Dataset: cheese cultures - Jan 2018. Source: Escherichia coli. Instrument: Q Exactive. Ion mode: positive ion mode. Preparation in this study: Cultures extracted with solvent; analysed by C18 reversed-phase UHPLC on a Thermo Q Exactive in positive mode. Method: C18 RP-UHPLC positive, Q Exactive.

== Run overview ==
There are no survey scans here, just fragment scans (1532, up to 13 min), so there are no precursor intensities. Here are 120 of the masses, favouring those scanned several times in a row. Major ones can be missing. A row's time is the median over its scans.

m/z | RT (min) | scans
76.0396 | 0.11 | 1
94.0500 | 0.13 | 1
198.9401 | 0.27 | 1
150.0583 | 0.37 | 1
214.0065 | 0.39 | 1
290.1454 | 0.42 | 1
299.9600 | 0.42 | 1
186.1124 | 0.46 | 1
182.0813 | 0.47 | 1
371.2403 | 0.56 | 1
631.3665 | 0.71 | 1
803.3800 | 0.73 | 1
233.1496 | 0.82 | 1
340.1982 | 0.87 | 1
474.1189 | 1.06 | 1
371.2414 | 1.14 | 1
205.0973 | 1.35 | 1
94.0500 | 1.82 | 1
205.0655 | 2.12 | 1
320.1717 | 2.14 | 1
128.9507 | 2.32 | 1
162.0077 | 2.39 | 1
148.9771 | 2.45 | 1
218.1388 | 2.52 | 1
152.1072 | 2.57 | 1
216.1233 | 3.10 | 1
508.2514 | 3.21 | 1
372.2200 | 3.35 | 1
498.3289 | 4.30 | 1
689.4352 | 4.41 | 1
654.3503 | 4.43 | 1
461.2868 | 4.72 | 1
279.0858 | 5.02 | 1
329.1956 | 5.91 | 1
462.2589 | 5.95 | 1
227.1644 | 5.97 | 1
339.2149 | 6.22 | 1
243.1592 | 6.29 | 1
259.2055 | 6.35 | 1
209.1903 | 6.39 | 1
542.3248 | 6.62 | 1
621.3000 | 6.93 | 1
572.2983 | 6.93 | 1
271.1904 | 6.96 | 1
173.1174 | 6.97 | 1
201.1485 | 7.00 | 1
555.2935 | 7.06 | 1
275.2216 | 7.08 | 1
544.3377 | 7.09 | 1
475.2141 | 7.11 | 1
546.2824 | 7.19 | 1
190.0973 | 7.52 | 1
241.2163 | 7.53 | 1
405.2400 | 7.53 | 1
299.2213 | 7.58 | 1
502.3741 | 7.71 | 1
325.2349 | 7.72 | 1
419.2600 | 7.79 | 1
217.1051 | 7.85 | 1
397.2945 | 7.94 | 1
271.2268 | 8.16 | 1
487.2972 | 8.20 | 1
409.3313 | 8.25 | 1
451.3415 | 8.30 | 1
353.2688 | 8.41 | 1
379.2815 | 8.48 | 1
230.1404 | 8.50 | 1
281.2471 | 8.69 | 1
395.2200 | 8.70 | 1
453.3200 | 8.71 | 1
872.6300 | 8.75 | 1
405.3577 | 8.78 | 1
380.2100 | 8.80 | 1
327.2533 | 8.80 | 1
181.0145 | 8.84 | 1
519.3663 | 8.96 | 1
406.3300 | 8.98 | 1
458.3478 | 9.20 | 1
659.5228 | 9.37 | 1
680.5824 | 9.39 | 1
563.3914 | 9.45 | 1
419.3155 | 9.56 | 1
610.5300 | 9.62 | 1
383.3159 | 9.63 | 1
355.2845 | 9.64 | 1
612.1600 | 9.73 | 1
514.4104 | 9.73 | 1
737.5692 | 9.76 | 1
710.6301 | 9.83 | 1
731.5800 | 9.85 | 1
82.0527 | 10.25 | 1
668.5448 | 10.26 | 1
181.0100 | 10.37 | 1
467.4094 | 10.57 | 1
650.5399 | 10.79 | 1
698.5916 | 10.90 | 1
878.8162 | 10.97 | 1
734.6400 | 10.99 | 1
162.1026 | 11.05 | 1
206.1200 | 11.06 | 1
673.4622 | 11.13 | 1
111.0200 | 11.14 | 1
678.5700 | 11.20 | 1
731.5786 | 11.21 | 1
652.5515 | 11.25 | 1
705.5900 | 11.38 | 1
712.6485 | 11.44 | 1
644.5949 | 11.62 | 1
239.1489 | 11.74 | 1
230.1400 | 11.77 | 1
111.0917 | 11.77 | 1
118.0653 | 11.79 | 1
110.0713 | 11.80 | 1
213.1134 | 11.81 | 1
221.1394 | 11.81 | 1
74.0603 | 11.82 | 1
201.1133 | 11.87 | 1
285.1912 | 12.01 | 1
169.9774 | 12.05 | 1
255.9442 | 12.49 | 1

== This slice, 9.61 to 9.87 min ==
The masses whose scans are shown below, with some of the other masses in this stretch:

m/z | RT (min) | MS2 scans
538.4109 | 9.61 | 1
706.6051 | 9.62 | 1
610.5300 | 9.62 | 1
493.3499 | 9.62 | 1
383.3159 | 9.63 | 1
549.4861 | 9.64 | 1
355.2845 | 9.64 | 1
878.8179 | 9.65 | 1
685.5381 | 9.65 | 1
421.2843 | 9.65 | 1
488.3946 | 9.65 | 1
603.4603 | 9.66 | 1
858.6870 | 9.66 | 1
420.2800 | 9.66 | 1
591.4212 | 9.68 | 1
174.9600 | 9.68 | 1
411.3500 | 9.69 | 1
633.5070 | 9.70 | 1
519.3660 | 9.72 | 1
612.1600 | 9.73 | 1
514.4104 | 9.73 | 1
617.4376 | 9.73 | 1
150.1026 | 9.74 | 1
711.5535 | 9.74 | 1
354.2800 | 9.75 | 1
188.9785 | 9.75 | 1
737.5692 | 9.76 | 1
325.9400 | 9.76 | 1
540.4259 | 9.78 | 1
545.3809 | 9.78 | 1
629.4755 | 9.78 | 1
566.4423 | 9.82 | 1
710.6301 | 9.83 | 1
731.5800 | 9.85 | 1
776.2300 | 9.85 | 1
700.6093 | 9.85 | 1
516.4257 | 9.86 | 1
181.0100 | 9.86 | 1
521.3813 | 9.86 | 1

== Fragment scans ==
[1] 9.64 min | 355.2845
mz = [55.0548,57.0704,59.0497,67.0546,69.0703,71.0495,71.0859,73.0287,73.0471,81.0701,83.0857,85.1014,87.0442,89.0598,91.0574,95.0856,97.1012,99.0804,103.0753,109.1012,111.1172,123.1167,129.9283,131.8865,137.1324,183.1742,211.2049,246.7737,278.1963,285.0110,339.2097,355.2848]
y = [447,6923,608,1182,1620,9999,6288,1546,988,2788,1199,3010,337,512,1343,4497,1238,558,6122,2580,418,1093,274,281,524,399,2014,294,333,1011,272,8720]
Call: Ion formula C21H39O4+; adduct and structure open. May be an in-source fragment. Estimated probability 1.00.
Fragment ions:
  55.0548 = C4H7+
  57.0704 = C4H9+
  59.0497 = C3H7O+
  67.0546 = C5H7+
  69.0703 = C5H9+
  71.0495 = C4H7O+
  71.0859 = C5H11+
  73.0287 = C3H5O2+
  81.0701 = C6H9+
  83.0857 = C6H11+
  85.1014 = C6H13+
  95.0856 = C7H11+
  97.1012 = C7H13+
  99.0804 = C6H11O+
  103.0753 = C5H11O2+
  109.1012 = C8H13+
  111.1172 = C8H15+
  123.1167 = C9H15+
  137.1324 = C10H17+
  211.2049 = C14H27O+
  355.2848 = precursor

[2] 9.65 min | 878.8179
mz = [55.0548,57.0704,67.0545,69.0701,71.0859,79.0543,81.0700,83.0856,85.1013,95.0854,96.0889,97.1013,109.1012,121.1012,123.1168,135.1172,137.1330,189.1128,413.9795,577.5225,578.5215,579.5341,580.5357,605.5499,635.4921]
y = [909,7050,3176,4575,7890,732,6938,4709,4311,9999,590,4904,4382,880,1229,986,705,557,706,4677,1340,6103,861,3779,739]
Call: triacylglycerol; TG 52:1; C55H104O6; [M+NH4]+.
Fragment ions:
  55.0548 = C4H7+
  57.0704 = C4H9+
  67.0545 = C5H7+
  69.0701 = C5H9+
  71.0859 = C5H11+
  79.0543 = C6H7+
  81.0700 = C6H9+
  83.0856 = C6H11+
  85.1013 = C6H13+
  95.0854 = C7H11+
  97.1013 = C7H13+
  109.1012 = C8H13+
  121.1012 = C9H13+
  123.1168 = C9H15+
  135.1172 = C10H15+
  137.1330 = C10H17+
  189.1128 = C9H17O4+
  579.5341 = C37H71O4+
  605.5499 = C39H73O4+

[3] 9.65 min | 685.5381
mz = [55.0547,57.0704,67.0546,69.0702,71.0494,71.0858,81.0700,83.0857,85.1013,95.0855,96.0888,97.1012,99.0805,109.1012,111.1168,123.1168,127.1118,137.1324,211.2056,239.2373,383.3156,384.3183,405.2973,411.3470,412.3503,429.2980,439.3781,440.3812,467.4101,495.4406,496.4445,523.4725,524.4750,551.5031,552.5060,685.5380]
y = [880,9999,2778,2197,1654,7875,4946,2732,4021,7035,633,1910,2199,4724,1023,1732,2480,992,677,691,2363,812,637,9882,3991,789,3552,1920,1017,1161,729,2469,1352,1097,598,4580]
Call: Ion C41H74NaO6+, likely [M+Na]+ of C41H74O6; structure open. Estimated probability 0.81. Likely class: Glycerolipids.
Fragment ions:
  55.0547 = C4H7+
  57.0704 = C4H9+
  67.0546 = C5H7+
  69.0702 = C5H9+
  71.0494 = C4H7O+
  71.0858 = C5H11+
  81.0700 = C6H9+
  83.0857 = C6H11+
  85.1013 = C6H13+
  95.0855 = C7H11+
  97.1012 = C7H13+
  99.0805 = C6H11O+
  109.1012 = C8H13+
  111.1168 = C8H15+
  123.1168 = C9H15+
  127.1118 = C8H15O+
  137.1324 = C10H17+
  211.2056 = C14H27O+
  239.2373 = C16H31O+
  383.3156 = C23H43O4+
  405.2973 = C23H42NaO4+
  411.3470 = C25H47O4+
  429.2980 = C25H42NaO4+
  439.3781 = C27H51O4+
  467.4101 = C29H55O4+
  523.4725 = C33H63O4+
  685.5380 = precursor

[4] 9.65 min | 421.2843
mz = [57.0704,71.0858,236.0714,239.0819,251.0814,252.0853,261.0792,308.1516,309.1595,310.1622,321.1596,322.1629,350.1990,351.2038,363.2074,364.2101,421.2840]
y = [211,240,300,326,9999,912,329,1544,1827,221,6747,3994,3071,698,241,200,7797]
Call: Ion C27H37N2O2+, likely [M+H]+ of C27H36N2O2; structure open. Estimated probability 0.99. Likely class: Anthracenes.
Fragment ions:
  251.0814 = C15H11N2O2+
  308.1516 = C19H20N2O2+•
  309.1595 = C19H21N2O2+
  321.1596 = C20H21N2O2+
  350.1990 = C22H26N2O2+•
  421.2840 = precursor
Possible structures for C27H36N2O2 [M+H]+ (probability):
  1-(2-ethylhexylamino)-4-(pentylamino)anthracene-9,10-dione, CCCCCNc1ccc(NCC(CC)CCCC)c2c1C(=O)c1ccccc1C2=O 10%
  CCCCCCCCNc1ccc(NCCCCC)c2c1C(=O)c1ccccc1C2=O (in silico) 9%
  CCCCC(CC)CNc1ccc(NCCC(C)C)c2c1C(=O)c1ccccc1C2=O 9%
  something else 72%

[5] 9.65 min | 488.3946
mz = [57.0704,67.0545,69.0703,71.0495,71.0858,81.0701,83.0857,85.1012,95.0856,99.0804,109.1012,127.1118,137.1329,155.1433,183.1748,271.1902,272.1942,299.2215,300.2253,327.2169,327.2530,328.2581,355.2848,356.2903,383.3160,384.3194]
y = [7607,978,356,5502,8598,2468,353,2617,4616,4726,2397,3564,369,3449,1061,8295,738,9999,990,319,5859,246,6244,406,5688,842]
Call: Ion formula probably C27H54NO6+.
Fragment ions:
  57.0704 = C4H9+
  67.0545 = C5H7+
  71.0495 = C4H7O+
  71.0858 = C5H11+
  81.0701 = C6H9+
  85.1012 = C6H13+
  95.0856 = C7H11+
  99.0804 = C6H11O+
  109.1012 = C8H13+
  127.1118 = C8H15O+
  155.1433 = C10H19O+
  183.1748 = C12H23O+
  271.1902 = C15H27O4+
  299.2215 = C17H31O4+
  327.2530 = C19H35O4+
  355.2848 = C21H39O4+
  383.3160 = C23H43O4+

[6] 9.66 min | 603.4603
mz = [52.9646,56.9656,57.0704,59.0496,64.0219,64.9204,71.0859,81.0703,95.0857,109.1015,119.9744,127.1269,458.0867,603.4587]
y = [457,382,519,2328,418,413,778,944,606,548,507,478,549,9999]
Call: Ion formula probably C35H64NaO6+.
Fragment ions:
  57.0704 = C4H9+
  59.0496 = C3H7O+
  71.0859 = C5H11+
  81.0703 = C6H9+
  95.0857 = C7H11+
  109.1015 = C8H13+
  603.4587 = precursor

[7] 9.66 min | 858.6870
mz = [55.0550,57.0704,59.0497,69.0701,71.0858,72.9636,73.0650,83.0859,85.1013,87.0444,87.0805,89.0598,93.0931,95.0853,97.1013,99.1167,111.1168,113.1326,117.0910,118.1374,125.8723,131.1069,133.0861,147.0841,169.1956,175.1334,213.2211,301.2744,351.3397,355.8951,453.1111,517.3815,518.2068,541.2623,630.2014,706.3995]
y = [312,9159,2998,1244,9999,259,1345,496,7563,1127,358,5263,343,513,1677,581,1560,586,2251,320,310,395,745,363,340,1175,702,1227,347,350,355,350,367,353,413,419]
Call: Ion C45H96NO13+, likely [M+NH4]+ of C45H92O13; structure open. Estimated probability 0.82.
Fragment ions:
  57.0704 = C4H9+
  59.0497 = C3H7O+
  69.0701 = C5H9+
  71.0858 = C5H11+
  73.0650 = C4H9O+
  83.0859 = C6H11+
  85.1013 = C6H13+
  87.0444 = C4H7O2+
  95.0853 = C7H11+
  97.1013 = C7H13+
  99.1167 = C7H15+
  111.1168 = C8H15+
  113.1326 = C8H17+
  117.0910 = C6H13O2+
  175.1334 = C9H19O3+
  213.2211 = C14H29O+
  301.2744 = C18H37O3+
Possible structures for C45H92O13 [M+NH4]+ (probability):
  CCCCCCCCCCCCOCCOCCOCCOCCOCCOCCOCCOCCOCCOCCOCCOCCOCCCCCCCCC (in silico) 13%
  CCCCCCCCCCCCCCCOCC(C)OCC(C)OCC(C)OCC(C)OCC(C)OCC(C)OCCOCCOCCOCCOCCOCCO 7%
  something else 80%

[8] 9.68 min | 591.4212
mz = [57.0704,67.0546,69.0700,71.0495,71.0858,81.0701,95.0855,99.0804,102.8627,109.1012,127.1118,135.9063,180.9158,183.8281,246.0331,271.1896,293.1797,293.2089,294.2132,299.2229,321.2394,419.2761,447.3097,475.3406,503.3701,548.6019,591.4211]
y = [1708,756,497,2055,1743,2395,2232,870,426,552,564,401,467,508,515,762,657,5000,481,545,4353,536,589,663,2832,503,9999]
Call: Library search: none. No confident formula. Low-mass fragments fit 127.1118 C8H15O+, 109.1012 C8H13+, 99.0804 C6H11O+, 95.0855 C7H11+, 81.0701 C6H9+, 71.0858 C5H11+, 71.0495 C4H7O+, 69.0700 C5H9+, 67.0546 C5H7+, 57.0704 C4H9+.

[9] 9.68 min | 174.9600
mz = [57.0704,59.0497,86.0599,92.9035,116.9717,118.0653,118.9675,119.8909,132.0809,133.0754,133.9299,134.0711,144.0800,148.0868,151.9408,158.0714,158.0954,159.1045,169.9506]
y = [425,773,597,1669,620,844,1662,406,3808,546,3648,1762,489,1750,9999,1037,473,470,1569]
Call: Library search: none. No confident formula.

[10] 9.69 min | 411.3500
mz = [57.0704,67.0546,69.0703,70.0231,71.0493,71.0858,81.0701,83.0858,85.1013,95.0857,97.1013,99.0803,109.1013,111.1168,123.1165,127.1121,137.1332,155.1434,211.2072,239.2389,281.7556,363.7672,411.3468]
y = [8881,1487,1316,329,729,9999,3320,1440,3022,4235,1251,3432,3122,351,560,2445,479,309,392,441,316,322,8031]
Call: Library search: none. No confident formula. Low-mass fragments fit 127.1121 C8H15O+, 123.1165 C9H15+, 109.1013 C8H13+, 99.0803 C6H11O+, 97.1013 C7H13+, 95.0857 C7H11+, 85.1013 C6H13+, 83.0858 C6H11+, 81.0701 C6H9+, 71.0858 C5H11+, 71.0493 C4H7O+, 69.0703 C5H9+, 67.0546 C5H7+, 57.0704 C4H9+.

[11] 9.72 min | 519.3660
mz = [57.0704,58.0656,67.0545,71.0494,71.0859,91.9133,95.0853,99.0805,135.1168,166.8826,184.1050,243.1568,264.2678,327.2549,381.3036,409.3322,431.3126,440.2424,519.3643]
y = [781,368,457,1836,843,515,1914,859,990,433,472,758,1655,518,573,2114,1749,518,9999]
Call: Ion formula probably C29H52NaO6+. Estimated probability 0.53.
Fragment ions:
  57.0704 = C4H9+
  67.0545 = C5H7+
  71.0494 = C4H7O+
  71.0859 = C5H11+
  95.0853 = C7H11+
  99.0805 = C6H11O+
  135.1168 = C10H15+
  243.1568 = C11H24NaO4+
  409.3322 = C25H45O4+
  431.3126 = C25H44NaO4+ loss of C4H8O2
  519.3643 = precursor

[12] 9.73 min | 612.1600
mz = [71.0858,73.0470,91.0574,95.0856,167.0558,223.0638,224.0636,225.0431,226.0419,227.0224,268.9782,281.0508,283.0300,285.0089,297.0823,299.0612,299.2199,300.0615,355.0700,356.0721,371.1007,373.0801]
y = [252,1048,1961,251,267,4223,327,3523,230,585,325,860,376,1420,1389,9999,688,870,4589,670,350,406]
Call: Reads as siloxane background ion. Estimated probability 0.95.

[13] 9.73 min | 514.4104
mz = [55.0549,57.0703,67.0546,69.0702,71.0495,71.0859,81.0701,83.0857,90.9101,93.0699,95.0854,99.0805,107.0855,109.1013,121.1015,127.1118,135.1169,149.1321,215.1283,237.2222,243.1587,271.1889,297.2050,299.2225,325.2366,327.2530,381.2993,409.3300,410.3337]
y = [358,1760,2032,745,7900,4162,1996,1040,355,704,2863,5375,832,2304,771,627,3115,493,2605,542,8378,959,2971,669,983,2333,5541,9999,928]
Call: Ion formula C29H56NO6+; adduct and structure open. Estimated probability 0.98.
Fragment ions:
  57.0703 = C4H9+
  67.0546 = C5H7+
  69.0702 = C5H9+
  71.0495 = C4H7O+
  71.0859 = C5H11+
  81.0701 = C6H9+
  83.0857 = C6H11+
  93.0699 = C7H9+
  95.0854 = C7H11+
  99.0805 = C6H11O+
  107.0855 = C8H11+
  109.1013 = C8H13+
  121.1015 = C9H13+
  127.1118 = C8H15O+
  135.1169 = C10H15+
  149.1321 = C11H17+
  215.1283 = C11H19O4+
  237.2222 = C16H29O+
  243.1587 = C13H23O4+
  297.2050 = C17H29O4+
  299.2225 = C17H31O4+
  325.2366 = C19H33O4+
  327.2530 = C19H35O4+
  381.2993 = C23H41O4+
  409.3300 = C25H45O4+

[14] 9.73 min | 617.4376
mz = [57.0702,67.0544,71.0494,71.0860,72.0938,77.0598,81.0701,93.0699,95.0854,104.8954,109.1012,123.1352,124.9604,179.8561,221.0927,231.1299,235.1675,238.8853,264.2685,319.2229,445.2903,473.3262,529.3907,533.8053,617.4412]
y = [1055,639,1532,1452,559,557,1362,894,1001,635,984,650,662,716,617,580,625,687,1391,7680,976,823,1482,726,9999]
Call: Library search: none. No confident formula. Low-mass fragments fit 109.1012 C8H13+, 95.0854 C7H11+, 93.0699 C7H9+, 81.0701 C6H9+, 77.0598 C3H9O2+, 71.0860 C5H11+, 71.0494 C4H7O+, 67.0544 C5H7+, 57.0702 C4H9+.

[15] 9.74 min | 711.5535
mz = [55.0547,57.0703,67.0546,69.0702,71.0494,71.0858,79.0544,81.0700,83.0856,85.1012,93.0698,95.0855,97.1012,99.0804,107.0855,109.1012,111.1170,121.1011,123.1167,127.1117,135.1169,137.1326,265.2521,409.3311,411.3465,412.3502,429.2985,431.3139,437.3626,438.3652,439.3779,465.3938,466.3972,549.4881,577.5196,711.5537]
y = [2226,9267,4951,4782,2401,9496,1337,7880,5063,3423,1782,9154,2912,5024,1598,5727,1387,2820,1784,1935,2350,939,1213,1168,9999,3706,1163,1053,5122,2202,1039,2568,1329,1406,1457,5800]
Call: Ion C43H76NaO6+, likely [M+Na]+ of C43H76O6; structure open. Estimated probability 0.83.
Fragment ions:
  55.0547 = C4H7+
  57.0703 = C4H9+
  67.0546 = C5H7+
  69.0702 = C5H9+
  71.0494 = C4H7O+
  71.0858 = C5H11+
  79.0544 = C6H7+
  81.0700 = C6H9+
  83.0856 = C6H11+
  85.1012 = C6H13+
  93.0698 = C7H9+
  95.0855 = C7H11+
  97.1012 = C7H13+
  99.0804 = C6H11O+
  107.0855 = C8H11+
  109.1012 = C8H13+
  111.1170 = C8H15+
  121.1011 = C9H13+
  123.1167 = C9H15+
  127.1117 = C8H15O+
  135.1169 = C10H15+
  137.1326 = C10H17+
  265.2521 = C18H33O+
  409.3311 = C25H45O4+
  411.3465 = C25H47O4+
  437.3626 = C27H49O4+
  465.3938 = C29H53O4+
  549.4881 = C35H65O4+
  577.5196 = C37H69O4+
  711.5537 = precursor

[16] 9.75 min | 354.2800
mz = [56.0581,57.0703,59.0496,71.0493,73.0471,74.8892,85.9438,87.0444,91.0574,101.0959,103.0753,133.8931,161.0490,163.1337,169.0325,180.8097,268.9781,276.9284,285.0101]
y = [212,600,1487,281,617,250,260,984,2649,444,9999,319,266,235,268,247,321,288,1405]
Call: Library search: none. No confident formula. Low-mass fragments fit 103.0753 C5H11O2+, 87.0444 C4H7O2+, 59.0496 C3H7O+, 57.0703 C4H9+.

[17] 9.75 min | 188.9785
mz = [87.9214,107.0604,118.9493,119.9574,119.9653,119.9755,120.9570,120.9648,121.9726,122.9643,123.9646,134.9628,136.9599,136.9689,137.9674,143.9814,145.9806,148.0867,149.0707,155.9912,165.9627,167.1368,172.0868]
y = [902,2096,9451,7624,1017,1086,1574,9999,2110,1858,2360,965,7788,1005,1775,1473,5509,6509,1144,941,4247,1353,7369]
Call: Reads as inorganic or metal-containing ion. This scan alone may not settle the call. Estimated probability 0.78.

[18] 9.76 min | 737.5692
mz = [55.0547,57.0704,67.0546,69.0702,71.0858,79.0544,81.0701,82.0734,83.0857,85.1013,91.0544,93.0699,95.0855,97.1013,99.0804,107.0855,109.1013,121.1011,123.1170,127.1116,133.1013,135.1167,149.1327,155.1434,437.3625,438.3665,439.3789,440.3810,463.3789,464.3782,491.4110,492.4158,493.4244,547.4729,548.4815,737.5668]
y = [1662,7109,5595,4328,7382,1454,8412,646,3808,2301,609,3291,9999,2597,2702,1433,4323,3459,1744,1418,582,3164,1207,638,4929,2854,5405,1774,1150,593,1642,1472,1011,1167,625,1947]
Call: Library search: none. Ranked ion formulas (unconfirmed): C47H77O6+ 0.11. Low-mass fragments fit 155.1434 C10H19O+, 149.1327 C11H17+, 135.1167 C10H15+, 133.1013 C10H13+, 127.1116 C8H15O+, 123.1170 C9H15+, 121.1011 C9H13+, 109.1013 C8H13+, 107.0855 C8H11+, 99.0804 C6H11O+, 97.1013 C7H13+, 95.0855 C7H11+, 93.0699 C7H9+, 91.0544 C7H7+, 85.1013 C6H13+, 83.0857 C6H11+, 81.0701 C6H9+, 79.0544 C6H7+, 71.0858 C5H11+, 69.0702 C5H9+, 67.0546 C5H7+, 57.0704 C4H9+, 55.0547 C4H7+.

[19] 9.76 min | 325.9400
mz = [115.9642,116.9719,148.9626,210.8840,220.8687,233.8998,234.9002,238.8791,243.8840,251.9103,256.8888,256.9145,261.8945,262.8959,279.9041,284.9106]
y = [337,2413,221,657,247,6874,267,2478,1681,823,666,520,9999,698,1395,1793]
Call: Reads as inorganic or metal-containing ion. Estimated probability 0.80.

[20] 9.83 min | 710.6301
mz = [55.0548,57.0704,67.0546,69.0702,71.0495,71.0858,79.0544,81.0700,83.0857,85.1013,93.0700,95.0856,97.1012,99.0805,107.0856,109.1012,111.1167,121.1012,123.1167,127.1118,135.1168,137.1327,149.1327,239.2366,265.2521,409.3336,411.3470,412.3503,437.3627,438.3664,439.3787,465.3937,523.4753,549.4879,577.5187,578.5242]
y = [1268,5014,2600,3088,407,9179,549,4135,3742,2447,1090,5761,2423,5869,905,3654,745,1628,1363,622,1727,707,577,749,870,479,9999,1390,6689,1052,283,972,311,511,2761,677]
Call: [M+NH4]+ of TG 40:1, C43H80O6 (rule-based lipid annotation).
Fragment ions:
  55.0548 = C4H7+
  57.0704 = C4H9+
  67.0546 = C5H7+
  69.0702 = C5H9+
  71.0495 = C4H7O+
  71.0858 = C5H11+
  79.0544 = C6H7+
  81.0700 = C6H9+
  83.0857 = C6H11+
  85.1013 = C6H13+
  93.0700 = C7H9+
  95.0856 = C7H11+
  97.1012 = C7H13+
  99.0805 = C6H11O+
  107.0856 = C8H11+
  109.1012 = C8H13+
  111.1167 = C8H15+
  121.1012 = C9H13+
  123.1167 = C9H15+
  127.1118 = C8H15O+
  135.1168 = C10H15+
  137.1327 = C10H17+
  149.1327 = C11H17+
  239.2366 = C16H31O+
  265.2521 = C18H33O+
  411.3470 = C25H47O4+
  437.3627 = C27H49O4+
  465.3937 = C29H53O4+
  549.4879 = C35H65O4+
  577.5187 = C37H69O4+

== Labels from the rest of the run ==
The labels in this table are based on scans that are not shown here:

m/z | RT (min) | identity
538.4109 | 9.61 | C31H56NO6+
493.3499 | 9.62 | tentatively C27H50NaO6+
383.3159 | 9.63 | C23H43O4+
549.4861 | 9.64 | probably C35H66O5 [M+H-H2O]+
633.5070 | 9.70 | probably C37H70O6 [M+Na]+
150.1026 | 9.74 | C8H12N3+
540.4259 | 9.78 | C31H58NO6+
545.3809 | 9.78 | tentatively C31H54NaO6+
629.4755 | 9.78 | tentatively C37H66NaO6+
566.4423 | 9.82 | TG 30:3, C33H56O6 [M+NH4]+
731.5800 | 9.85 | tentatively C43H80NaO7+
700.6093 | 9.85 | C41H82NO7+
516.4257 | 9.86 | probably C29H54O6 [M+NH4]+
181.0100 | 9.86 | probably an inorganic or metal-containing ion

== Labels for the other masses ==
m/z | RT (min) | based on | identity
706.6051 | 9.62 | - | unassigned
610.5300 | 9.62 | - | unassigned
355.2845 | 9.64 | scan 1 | C21H39O4+
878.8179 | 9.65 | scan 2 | TG 52:1, C55H104O6 [M+NH4]+
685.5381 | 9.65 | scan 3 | probably C41H74O6 [M+Na]+
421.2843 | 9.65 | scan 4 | probably C27H36N2O2 [M+H]+
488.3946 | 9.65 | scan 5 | tentatively C27H54NO6+
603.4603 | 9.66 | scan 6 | tentatively C35H64NaO6+
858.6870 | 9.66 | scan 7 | probably C45H92O13 [M+NH4]+
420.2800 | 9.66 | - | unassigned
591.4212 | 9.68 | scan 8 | unassigned
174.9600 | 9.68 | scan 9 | unassigned
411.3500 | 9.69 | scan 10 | unassigned
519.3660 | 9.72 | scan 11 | tentatively C29H52NaO6+
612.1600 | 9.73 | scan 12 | probably a siloxane background ion
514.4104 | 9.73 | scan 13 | C29H56NO6+
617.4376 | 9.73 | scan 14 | unassigned
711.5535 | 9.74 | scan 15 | probably C43H76O6 [M+Na]+
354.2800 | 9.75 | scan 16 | unassigned
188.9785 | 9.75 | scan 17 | probably an inorganic or metal-containing ion
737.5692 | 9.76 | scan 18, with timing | probably [M+2Na-H]+ of the molecule that gives 710.6301 (TG 40:1)
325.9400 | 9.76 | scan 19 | probably an inorganic or metal-containing ion
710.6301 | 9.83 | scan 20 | TG 40:1, C43H80O6 [M+NH4]+
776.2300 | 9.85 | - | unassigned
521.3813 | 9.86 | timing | probably [M+Na]+ of the molecule that gives 516.4257 (C29H54O6)

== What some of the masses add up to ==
- At 9.83 min, 2 masses probably come from one molecule, TG 40:1 (C43H80O6): 710.6301 [M+NH4]+ and 737.5692 [M+2Na-H]+.
- At 9.86 min, 2 masses probably come from one molecule, C29H54O6: 516.4257 [M+NH4]+ and 521.3813 [M+Na]+.